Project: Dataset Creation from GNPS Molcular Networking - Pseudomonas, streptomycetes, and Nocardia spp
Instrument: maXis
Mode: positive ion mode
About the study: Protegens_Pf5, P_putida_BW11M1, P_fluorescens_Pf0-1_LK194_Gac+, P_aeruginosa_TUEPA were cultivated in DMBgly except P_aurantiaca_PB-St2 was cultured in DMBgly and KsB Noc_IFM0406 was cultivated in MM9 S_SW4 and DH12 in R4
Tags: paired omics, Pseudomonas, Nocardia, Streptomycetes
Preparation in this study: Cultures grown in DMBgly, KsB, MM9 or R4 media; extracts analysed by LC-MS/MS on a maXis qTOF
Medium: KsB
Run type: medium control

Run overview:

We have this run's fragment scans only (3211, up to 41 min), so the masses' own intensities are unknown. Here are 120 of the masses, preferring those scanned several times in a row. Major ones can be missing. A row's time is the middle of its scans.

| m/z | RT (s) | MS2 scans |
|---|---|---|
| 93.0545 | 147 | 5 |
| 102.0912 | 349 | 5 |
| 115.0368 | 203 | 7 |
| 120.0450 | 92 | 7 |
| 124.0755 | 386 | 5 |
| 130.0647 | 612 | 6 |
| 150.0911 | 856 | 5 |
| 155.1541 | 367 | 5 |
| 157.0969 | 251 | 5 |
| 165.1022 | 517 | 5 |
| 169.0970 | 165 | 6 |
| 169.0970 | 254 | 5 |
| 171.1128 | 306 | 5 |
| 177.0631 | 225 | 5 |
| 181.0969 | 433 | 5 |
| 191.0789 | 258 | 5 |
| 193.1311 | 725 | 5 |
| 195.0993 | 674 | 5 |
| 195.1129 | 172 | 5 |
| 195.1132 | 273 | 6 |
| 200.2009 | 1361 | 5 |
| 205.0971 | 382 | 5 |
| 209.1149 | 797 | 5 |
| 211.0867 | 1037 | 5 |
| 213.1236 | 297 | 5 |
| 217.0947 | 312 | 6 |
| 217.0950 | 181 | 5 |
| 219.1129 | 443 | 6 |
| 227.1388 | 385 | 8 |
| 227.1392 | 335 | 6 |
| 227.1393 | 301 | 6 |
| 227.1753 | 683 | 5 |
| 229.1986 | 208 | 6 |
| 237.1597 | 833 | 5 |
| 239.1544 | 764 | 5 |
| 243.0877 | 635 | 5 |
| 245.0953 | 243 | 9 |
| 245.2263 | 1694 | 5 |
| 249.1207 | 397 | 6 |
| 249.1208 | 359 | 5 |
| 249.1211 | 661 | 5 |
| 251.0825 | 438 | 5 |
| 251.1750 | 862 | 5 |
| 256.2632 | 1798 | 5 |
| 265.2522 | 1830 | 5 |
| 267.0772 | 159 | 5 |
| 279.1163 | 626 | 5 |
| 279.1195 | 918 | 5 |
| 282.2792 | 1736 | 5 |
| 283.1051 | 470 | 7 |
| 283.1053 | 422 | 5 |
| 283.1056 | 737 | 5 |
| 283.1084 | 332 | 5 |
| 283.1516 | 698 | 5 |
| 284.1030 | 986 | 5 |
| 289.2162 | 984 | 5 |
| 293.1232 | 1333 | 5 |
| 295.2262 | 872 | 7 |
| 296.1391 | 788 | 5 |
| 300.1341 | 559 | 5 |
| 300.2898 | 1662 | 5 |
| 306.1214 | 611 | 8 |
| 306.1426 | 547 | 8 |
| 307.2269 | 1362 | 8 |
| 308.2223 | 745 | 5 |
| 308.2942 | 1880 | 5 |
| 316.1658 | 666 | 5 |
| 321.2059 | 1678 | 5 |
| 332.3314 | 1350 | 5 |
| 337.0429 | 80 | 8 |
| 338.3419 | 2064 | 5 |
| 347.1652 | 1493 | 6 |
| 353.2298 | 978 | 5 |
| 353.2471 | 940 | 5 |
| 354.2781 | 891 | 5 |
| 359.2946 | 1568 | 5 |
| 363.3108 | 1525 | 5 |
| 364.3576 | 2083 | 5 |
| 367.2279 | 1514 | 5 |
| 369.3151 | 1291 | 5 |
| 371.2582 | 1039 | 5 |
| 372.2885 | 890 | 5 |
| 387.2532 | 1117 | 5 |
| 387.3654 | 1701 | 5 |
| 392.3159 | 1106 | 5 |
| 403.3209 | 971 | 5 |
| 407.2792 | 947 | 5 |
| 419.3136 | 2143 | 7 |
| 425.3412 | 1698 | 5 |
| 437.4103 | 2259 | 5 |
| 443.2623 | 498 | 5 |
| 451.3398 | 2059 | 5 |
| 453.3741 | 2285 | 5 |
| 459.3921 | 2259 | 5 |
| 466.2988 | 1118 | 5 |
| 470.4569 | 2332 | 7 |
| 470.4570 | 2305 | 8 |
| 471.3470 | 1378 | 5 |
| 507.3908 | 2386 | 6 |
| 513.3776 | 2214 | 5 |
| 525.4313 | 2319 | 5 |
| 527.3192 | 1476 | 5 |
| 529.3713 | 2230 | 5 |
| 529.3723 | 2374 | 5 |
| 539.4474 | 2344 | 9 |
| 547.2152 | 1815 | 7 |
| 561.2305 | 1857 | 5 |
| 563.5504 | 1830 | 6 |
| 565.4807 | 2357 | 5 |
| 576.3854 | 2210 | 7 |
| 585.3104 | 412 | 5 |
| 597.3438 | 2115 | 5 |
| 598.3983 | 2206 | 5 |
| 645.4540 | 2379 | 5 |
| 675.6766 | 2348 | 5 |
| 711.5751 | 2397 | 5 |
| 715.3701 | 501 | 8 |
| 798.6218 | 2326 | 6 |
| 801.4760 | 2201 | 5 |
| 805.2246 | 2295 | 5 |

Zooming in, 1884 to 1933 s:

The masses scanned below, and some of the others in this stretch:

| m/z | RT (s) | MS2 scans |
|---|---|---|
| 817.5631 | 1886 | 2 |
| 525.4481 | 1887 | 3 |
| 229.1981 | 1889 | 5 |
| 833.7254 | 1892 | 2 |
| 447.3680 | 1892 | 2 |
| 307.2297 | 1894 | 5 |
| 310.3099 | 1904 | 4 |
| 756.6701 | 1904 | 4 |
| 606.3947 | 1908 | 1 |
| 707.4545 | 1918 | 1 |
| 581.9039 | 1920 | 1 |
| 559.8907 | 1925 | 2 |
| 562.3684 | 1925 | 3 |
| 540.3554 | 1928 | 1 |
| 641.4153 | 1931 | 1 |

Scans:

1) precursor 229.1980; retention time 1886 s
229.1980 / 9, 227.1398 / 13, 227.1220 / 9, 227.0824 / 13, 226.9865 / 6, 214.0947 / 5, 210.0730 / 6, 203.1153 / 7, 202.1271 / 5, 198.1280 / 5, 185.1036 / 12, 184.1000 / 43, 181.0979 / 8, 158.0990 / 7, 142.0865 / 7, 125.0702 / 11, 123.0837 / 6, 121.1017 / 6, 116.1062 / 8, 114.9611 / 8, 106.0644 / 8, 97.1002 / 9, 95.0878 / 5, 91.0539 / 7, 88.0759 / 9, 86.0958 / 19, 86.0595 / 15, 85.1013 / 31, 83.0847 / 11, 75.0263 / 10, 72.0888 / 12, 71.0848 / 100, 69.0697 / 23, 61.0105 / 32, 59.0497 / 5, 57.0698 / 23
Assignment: Fragments with one fitting formula: 85.1013 C6H13+, 69.0697 C5H9+, 57.0698 C4H9+. Formula: undetermined. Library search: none.

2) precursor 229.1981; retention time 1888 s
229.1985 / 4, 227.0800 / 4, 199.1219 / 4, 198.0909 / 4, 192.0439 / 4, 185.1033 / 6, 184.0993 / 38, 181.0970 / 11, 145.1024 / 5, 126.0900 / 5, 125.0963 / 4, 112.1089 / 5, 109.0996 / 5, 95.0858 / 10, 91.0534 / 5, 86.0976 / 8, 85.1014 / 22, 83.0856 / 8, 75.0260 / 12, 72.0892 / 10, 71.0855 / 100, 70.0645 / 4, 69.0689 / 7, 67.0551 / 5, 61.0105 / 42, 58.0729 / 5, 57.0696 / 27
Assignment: Composition C14H29S+; not identified further.
Peaks: 229.1985: C14H29S+ (precursor); 95.0858: C7H11+; 85.1014: C6H13+; 83.0856: C6H11+; 75.0260: C3H7S+; 71.0855: C5H11+; 67.0551: C5H7+; 61.0105: C2H5S+; 57.0696: C4H9+
Candidates for C14H28S [M+H]+, with the chance of each: 1-ethenylsulfanyldodecane, C=CSCCCCCCCCCCCC: 0.12; not listed: 0.88

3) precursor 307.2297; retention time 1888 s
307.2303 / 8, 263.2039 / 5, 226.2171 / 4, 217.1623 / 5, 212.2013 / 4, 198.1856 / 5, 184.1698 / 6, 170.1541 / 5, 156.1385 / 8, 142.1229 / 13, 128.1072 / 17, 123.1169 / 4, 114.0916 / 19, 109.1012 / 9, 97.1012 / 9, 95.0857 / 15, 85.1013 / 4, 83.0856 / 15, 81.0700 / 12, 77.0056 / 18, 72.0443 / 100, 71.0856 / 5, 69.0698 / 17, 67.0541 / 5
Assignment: Best ion formula, uncertain: C16H35O3S+. A better scan would help confirm this. Some main peaks are unassigned, so the spectrum may be mixed.

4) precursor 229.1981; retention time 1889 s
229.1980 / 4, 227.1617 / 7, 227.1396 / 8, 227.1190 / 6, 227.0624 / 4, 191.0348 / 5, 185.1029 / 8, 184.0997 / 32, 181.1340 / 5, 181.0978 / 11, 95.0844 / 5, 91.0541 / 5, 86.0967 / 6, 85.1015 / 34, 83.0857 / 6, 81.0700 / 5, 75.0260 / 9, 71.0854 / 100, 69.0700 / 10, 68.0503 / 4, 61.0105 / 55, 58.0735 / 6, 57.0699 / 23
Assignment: Composition C14H29S+; not identified further.
Peaks: 229.1980: C14H29S+ (precursor); 85.1015: C6H13+; 83.0857: C6H11+; 81.0700: C6H9+; 75.0260: C3H7S+; 71.0854: C5H11+; 69.0700: C5H9+; 61.0105: C2H5S+; 57.0699: C4H9+
Candidates for C14H28S [M+H]+, with the chance of each: 1-ethenylsulfanyldodecane, C=CSCCCCCCCCCCCC: 0.12; not listed: 0.88

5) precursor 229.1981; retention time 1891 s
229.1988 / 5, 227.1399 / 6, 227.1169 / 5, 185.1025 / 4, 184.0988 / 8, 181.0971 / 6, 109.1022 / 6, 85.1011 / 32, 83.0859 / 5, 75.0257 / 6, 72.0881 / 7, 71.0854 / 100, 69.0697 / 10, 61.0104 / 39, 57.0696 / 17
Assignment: Composition C14H29S+; not identified further.
Peaks: 229.1988: C14H29S+ (precursor); 109.1022: C8H13+; 85.1011: C6H13+; 83.0859: C6H11+; 75.0257: C3H7S+; 71.0854: C5H11+; 69.0697: C5H9+; 61.0104: C2H5S+; 57.0696: C4H9+
Candidates for C14H28S [M+H]+, with the chance of each: 1-ethenylsulfanyldodecane, C=CSCCCCCCCCCCCC: 0.12; not listed: 0.88

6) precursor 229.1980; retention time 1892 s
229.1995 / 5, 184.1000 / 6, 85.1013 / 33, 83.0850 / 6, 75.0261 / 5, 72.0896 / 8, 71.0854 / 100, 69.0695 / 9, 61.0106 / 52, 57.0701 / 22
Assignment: Composition C14H29S+; not identified further.
Peaks: 229.1995: C14H29S+ (precursor); 85.1013: C6H13+; 83.0850: C6H11+; 75.0261: C3H7S+; 71.0854: C5H11+; 69.0695: C5H9+; 61.0106: C2H5S+; 57.0701: C4H9+
Candidates for C14H28S [M+H]+, with the chance of each: 1-ethenylsulfanyldodecane, C=CSCCCCCCCCCCCC: 0.12; not listed: 0.88

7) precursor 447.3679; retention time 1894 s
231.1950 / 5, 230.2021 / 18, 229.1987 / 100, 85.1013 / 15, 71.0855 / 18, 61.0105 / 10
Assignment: Best ion formula, uncertain: C26H55OS2+.
Peaks: 229.1987: C14H29S+; 85.1013: C6H13+; 71.0855: C5H11+; 61.0105: C2H5S+
Candidates for C26H54OS2 [M+H]+, with the chance of each: CCCCCCCCCCCCSCCS(=O)CCCCCCCCCCCC (in silico): 0.09; CCCCCCCCCCCCSCCSCCCCCCCCCCCCO (in silico): 0.03; not listed: 0.88

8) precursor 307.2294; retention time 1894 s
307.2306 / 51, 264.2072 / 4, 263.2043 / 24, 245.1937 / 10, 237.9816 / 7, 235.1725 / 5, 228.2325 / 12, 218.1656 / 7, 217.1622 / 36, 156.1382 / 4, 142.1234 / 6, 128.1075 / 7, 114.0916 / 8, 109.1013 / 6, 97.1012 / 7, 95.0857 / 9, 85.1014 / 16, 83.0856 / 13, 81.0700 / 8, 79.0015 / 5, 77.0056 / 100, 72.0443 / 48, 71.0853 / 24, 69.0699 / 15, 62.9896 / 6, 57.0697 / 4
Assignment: [M+H]+ of C16H34O3S; a weak lead is 2-(2-dodecylsulfinylethoxy)ethanol, CCCCCCCCCCCCS(=O)CCOCCO or something close to it.
Peaks: 307.2306: C16H35O3S+ (precursor); 263.2043: C14H31O2S+ loss of C2H4O; 245.1937: C14H29OS+ loss of C2H6O2; 235.1725: C12H27O2S+ loss of C4H8O; 217.1622: C12H25OS+ loss of C4H10O2; 109.1013: C8H13+; 97.1012: C7H13+; 95.0857: C7H11+; 85.1014: C6H13+; 83.0856: C6H11+; 81.0700: C6H9+; 77.0056: C2H5OS+; 71.0853: C5H11+; 69.0699: C5H9+; 62.9896: CH3OS+; 57.0697: C4H9+
Candidates for C16H34O3S [M+H]+, with the chance of each: 2-(2-dodecylsulfinylethoxy)ethanol, CCCCCCCCCCCCS(=O)CCOCCO: 0.40; not listed: 0.60

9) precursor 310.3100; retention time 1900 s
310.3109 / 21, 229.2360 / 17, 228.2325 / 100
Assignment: Ion C20H40NO+, likely [M+H]+ of C20H39NO; structure open.
Peaks: 310.3109: C20H40NO+ (precursor); 228.2325: C14H30NO+ loss of C6H10
Candidates for C20H39NO [M+H]+, with the chance of each: N-cyclohexyltetradecanamide, CCCCCCCCCCCCCC(=O)NC1CCCCC1: 0.46; not listed: 0.54

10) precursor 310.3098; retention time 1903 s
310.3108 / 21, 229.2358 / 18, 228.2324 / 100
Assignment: Ion C20H40NO+, likely [M+H]+ of C20H39NO; structure open.
Peaks: 310.3108: C20H40NO+ (precursor); 228.2324: C14H30NO+ loss of C6H10
Candidates for C20H39NO [M+H]+, with the chance of each: N-cyclohexyltetradecanamide, CCCCCCCCCCCCCC(=O)NC1CCCCC1: 0.46; not listed: 0.54

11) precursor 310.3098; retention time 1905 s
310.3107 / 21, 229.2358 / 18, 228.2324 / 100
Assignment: Ion C20H40NO+, likely [M+H]+ of C20H39NO; structure open.
Peaks: 310.3107: C20H40NO+ (precursor); 228.2324: C14H30NO+ loss of C6H10
Candidates for C20H39NO [M+H]+, with the chance of each: N-cyclohexyltetradecanamide, CCCCCCCCCCCCCC(=O)NC1CCCCC1: 0.46; not listed: 0.54

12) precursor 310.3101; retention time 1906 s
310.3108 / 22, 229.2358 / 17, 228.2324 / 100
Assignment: Ion C20H40NO+, likely [M+H]+ of C20H39NO; structure open.
Peaks: 310.3108: C20H40NO+ (precursor); 228.2324: C14H30NO+ loss of C6H10
Candidates for C20H39NO [M+H]+, with the chance of each: N-cyclohexyltetradecanamide, CCCCCCCCCCCCCC(=O)NC1CCCCC1: 0.46; not listed: 0.54

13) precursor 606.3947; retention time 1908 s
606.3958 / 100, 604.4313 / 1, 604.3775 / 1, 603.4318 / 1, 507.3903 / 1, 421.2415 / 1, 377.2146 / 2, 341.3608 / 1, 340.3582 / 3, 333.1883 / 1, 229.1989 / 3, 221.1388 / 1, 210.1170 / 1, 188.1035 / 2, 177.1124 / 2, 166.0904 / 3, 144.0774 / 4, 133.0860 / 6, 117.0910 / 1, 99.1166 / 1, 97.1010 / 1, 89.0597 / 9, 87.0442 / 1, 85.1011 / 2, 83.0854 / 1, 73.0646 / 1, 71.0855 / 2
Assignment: Fragments with one fitting formula: 99.1166 C7H15+, 97.1010 C7H13+, 89.0597 C4H9O2+, 87.0442 C4H7O2+, 85.1011 C6H13+, 83.0854 C6H11+, 71.0855 C5H11+. Commonly read as 89.0597 (polyethylene glycol unit), though other structures fit. Formula: undetermined. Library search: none.

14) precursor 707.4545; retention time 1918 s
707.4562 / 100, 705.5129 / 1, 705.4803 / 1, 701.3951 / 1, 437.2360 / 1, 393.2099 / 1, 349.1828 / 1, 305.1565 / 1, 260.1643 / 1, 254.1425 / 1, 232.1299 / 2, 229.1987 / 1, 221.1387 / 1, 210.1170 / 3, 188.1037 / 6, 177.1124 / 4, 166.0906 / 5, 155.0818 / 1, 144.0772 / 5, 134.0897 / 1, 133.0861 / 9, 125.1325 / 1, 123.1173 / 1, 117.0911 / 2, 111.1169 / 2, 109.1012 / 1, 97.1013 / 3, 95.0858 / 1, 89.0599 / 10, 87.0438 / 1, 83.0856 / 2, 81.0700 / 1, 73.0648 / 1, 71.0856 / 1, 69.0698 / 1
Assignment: Fragments with one fitting formula: 155.0818 C7H11N2O2+, 144.0772 C5H10N3O2+, 133.0861 C6H13O3+, 125.1325 C9H17+, 123.1173 C9H15+, 117.0911 C6H13O2+, 111.1169 C8H15+, 109.1012 C8H13+, 97.1013 C7H13+, 95.0858 C7H11+, 89.0599 C4H9O2+, 87.0438 C4H7O2+, 83.0856 C6H11+, 81.0700 C6H9+, 73.0648 C4H9O+, 71.0856 C5H11+, 69.0698 C5H9+. Commonly read as 133.0861 (polyethylene glycol unit), 89.0599 (polyethylene glycol unit), though other structures fit. Formula: undetermined. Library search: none.

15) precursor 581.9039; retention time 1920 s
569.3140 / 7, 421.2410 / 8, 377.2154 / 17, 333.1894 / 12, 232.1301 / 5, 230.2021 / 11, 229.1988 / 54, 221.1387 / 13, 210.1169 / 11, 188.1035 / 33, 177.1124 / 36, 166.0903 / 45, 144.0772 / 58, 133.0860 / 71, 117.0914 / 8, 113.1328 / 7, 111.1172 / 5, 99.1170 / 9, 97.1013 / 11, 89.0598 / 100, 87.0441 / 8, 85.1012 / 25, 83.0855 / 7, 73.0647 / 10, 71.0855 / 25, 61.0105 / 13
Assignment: Fragments with one fitting formula: 144.0772 C5H10N3O2+, 133.0860 C6H13O3+, 117.0914 C6H13O2+, 113.1328 C8H17+, 111.1172 C8H15+, 99.1170 C7H15+, 97.1013 C7H13+, 89.0598 C4H9O2+, 87.0441 C4H7O2+, 85.1012 C6H13+, 83.0855 C6H11+, 71.0855 C5H11+. Commonly read as 133.0860 (polyethylene glycol unit), 89.0598 (polyethylene glycol unit), though other structures fit. Formula: undetermined. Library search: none.

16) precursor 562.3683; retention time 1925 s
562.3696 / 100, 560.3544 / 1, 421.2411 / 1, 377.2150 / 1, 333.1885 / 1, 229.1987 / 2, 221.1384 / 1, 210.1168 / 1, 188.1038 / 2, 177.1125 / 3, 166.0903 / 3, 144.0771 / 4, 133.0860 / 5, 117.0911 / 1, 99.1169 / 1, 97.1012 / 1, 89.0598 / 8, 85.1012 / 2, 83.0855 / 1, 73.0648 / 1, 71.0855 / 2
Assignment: Fragments with one fitting formula: 144.0771 C5H10N3O2+, 133.0860 C6H13O3+, 99.1169 C7H15+, 97.1012 C7H13+, 89.0598 C4H9O2+, 85.1012 C6H13+, 83.0855 C6H11+, 71.0855 C5H11+. Commonly read as 133.0860 (polyethylene glycol unit), 89.0598 (polyethylene glycol unit), though other structures fit. Formula: undetermined. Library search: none.

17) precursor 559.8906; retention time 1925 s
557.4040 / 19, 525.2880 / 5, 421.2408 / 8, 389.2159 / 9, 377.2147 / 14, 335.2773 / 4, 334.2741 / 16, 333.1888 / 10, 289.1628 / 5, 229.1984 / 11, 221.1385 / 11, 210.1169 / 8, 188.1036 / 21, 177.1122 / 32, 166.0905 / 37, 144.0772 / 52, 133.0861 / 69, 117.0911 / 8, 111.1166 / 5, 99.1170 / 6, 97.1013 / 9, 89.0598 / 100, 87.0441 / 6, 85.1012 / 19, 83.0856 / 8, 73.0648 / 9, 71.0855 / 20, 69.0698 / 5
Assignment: Fragments with one fitting formula: 144.0772 C5H10N3O2+, 133.0861 C6H13O3+, 117.0911 C6H13O2+, 111.1166 C8H15+, 99.1170 C7H15+, 97.1013 C7H13+, 89.0598 C4H9O2+, 87.0441 C4H7O2+, 85.1012 C6H13+, 83.0856 C6H11+, 73.0648 C4H9O+, 71.0855 C5H11+. Commonly read as 133.0861 (polyethylene glycol unit), 89.0598 (polyethylene glycol unit), though other structures fit. Formula: undetermined. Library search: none.

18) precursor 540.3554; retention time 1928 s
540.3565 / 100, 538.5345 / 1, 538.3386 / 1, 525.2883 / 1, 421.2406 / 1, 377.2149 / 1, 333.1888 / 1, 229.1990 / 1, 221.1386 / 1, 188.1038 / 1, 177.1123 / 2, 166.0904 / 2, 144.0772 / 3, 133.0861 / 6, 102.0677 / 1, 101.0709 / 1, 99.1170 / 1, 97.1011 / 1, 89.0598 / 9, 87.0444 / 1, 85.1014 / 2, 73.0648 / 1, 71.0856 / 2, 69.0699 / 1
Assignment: Fragments with one fitting formula: 144.0772 C5H10N3O2+, 133.0861 C6H13O3+, 101.0709 C4H9N2O+, 99.1170 C7H15+, 97.1011 C7H13+, 89.0598 C4H9O2+, 87.0444 C4H7O2+, 85.1014 C6H13+, 73.0648 C4H9O+, 71.0856 C5H11+, 69.0699 C5H9+. Commonly read as 133.0861 (polyethylene glycol unit), 89.0598 (polyethylene glycol unit), though other structures fit. Formula: undetermined. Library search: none.

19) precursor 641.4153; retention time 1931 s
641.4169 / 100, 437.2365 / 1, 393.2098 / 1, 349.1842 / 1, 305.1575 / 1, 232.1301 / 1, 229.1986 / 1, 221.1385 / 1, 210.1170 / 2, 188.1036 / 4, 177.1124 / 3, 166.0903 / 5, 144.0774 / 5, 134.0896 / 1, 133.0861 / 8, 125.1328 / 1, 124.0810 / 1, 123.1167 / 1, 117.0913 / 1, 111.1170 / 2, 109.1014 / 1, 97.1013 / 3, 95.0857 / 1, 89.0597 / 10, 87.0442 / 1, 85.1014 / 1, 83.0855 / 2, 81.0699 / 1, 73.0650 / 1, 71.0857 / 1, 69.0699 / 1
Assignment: Fragments with one fitting formula: 133.0861 C6H13O3+, 125.1328 C9H17+, 123.1167 C9H15+, 117.0913 C6H13O2+, 111.1170 C8H15+, 109.1014 C8H13+, 97.1013 C7H13+, 95.0857 C7H11+, 89.0597 C4H9O2+, 87.0442 C4H7O2+, 85.1014 C6H13+, 83.0855 C6H11+, 81.0699 C6H9+, 73.0650 C4H9O+, 71.0857 C5H11+, 69.0699 C5H9+. Commonly read as 133.0861 (polyethylene glycol unit), 89.0597 (polyethylene glycol unit), though other structures fit. Formula: undetermined. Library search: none.

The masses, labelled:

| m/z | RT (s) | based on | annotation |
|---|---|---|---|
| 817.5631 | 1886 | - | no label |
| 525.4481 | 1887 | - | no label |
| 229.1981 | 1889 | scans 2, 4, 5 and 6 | C14H29S+ |
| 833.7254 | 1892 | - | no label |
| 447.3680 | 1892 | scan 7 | tentatively C26H55OS2+ |
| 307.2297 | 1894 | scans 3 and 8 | tentatively 2-(2-dodecylsulfinylethoxy)ethanol or an isomer, C16H34O3S [M+H]+ |
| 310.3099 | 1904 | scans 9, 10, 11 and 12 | probably C20H39NO [M+H]+ |
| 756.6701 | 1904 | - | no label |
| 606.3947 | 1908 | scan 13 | no label |
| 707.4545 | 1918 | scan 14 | no label |
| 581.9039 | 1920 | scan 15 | no label |
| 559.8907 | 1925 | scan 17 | no label |
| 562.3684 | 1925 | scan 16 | no label |
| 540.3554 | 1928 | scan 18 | no label |
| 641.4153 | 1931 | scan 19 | no label |